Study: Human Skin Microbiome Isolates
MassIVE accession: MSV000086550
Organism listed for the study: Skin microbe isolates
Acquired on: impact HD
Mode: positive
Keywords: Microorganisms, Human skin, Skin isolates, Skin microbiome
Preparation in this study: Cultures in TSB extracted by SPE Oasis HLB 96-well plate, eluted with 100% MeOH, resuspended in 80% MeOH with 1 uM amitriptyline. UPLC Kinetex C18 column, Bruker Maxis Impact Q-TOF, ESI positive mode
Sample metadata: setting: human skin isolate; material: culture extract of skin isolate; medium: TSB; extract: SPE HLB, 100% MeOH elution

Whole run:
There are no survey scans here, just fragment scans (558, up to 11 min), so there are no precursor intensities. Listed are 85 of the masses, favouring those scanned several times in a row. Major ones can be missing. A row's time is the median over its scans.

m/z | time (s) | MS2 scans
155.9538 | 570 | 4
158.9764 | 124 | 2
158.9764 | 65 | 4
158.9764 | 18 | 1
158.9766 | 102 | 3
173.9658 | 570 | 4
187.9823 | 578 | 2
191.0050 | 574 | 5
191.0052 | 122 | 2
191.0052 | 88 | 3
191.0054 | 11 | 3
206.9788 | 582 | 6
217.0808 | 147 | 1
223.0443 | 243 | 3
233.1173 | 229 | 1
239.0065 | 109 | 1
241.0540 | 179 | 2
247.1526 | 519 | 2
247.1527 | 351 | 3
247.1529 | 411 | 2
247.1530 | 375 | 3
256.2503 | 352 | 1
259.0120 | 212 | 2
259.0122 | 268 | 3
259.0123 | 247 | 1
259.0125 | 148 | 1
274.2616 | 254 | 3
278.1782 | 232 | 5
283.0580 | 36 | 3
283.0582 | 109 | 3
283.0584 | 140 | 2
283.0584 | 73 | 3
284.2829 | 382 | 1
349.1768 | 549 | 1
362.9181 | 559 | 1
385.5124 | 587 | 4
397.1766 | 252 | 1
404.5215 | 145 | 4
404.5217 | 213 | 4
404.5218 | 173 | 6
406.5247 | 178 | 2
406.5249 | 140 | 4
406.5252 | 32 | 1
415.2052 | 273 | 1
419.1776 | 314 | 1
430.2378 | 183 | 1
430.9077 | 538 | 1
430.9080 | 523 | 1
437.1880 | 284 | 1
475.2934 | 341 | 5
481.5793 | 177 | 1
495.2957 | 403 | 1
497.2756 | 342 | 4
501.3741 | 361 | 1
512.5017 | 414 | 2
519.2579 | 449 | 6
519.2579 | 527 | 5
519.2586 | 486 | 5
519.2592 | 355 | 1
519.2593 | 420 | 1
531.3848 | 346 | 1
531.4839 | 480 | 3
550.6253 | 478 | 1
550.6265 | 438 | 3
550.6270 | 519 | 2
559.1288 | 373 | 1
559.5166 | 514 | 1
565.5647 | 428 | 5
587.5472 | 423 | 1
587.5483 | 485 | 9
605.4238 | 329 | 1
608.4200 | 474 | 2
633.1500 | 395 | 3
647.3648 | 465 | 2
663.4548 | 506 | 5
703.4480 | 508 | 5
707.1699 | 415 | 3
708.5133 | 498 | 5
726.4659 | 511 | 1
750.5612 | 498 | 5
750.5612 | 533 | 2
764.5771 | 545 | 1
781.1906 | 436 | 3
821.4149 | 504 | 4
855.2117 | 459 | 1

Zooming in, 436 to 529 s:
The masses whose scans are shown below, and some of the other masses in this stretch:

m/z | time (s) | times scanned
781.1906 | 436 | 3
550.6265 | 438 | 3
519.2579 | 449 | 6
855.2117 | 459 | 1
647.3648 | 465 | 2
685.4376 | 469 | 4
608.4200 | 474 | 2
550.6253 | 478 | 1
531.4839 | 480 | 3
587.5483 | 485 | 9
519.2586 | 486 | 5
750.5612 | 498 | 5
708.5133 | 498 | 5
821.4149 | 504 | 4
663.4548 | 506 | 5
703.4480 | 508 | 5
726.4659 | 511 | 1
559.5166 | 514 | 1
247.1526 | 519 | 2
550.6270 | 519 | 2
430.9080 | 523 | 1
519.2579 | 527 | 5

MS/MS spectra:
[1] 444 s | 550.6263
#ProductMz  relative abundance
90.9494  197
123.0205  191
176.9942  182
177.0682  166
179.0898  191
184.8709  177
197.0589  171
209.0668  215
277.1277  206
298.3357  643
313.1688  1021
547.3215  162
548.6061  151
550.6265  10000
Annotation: Reads as inorganic or metal-containing ion. This scan alone may not settle the call. (p = 0.78)

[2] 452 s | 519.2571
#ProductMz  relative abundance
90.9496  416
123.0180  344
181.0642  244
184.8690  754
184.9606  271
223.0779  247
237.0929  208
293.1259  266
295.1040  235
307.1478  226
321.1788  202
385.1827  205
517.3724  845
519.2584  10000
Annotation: Tentative composition C27H34F3N4O3+. This scan alone may not settle the call.

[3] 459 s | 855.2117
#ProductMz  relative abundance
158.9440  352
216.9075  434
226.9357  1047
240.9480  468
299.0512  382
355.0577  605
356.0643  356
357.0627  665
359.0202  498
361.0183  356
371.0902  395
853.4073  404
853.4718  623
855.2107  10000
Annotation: Tentative composition C42H40NaO18+. This scan alone may not settle the call.

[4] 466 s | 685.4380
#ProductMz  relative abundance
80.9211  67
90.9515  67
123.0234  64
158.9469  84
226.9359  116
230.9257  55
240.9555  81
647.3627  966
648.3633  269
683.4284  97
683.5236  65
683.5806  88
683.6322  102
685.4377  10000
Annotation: Tentative composition C42H63NaO4P+. This ion alone may not settle the call.

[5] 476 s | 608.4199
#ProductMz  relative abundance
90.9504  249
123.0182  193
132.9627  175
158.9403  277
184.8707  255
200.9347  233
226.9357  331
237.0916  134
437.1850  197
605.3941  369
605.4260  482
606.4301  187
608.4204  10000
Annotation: Tentative composition C31H64NO6P2+. This scan alone may not settle the call.

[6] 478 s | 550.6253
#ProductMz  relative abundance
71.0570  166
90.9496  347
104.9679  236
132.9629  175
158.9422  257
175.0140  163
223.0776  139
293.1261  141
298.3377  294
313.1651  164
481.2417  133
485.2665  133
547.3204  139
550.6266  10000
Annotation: Reads as inorganic or metal-containing ion. This scan alone may not settle the call. (p = 0.72)

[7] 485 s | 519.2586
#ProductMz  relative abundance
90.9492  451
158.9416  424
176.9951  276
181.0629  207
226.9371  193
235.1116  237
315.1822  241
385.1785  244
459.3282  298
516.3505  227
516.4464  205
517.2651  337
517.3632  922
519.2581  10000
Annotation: Tentative composition C27H34F3N4O3+. This scan alone may not settle the call.

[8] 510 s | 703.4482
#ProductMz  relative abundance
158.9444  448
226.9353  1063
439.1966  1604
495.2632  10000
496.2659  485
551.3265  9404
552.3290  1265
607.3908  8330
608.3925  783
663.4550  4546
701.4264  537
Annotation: Tentative composition C42H65NaO5P+. (p = 0.87).
Annotated peaks:
- 158.9444 C2HNaO5P+
- 495.2632 C28H41NaO4P+
- 551.3265 C32H49NaO4P+
- 663.4550 C42H64O4P+ loss of HNaO

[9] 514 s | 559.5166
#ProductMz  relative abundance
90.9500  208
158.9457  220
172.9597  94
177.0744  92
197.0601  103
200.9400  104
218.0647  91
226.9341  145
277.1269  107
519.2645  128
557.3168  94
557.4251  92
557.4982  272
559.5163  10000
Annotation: Reads as inorganic or metal-containing ion. This scan alone may not settle the call. (p = 0.78)

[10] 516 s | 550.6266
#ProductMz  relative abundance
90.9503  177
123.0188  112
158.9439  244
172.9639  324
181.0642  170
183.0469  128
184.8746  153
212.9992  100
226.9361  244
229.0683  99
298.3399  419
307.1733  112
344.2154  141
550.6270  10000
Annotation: Reads as inorganic or metal-containing ion. This scan alone may not settle the call. (p = 0.78)

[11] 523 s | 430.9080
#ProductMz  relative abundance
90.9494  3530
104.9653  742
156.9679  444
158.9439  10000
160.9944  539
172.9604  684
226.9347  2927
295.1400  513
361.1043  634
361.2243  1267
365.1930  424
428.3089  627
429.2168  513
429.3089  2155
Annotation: Reads as inorganic or metal-containing ion. (p = 0.80)

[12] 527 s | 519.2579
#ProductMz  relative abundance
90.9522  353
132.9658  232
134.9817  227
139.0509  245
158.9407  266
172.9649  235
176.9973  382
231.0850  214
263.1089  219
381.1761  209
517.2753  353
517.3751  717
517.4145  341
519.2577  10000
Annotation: Composition C27H34F3N4O3+; not identified further. This scan alone may not settle the call.

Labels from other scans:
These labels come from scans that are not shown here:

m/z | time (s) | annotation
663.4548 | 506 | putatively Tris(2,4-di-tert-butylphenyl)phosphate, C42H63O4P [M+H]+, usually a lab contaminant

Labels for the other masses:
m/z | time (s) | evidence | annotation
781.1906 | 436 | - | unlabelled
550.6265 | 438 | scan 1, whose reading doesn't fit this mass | unlabelled
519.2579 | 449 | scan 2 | tentatively C27H34F3N4O3+
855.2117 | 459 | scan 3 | tentatively C42H40NaO18+
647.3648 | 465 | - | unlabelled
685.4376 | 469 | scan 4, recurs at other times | tentatively C42H63NaO4P+ (perhaps background, or a peak's tail)
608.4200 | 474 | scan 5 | tentatively C31H64NO6P2+
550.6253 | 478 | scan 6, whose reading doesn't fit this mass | unlabelled
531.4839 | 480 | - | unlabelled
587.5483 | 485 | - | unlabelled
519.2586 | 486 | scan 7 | tentatively C27H34F3N4O3+
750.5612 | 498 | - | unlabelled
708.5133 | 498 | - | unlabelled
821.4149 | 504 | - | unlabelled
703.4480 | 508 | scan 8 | tentatively C42H65NaO5P+
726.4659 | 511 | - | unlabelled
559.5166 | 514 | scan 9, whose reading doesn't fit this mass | unlabelled
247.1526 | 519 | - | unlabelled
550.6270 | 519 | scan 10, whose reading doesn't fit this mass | unlabelled
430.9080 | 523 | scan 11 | probably an inorganic or metal-containing ion
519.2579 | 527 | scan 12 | probably C27H34F3N4O3+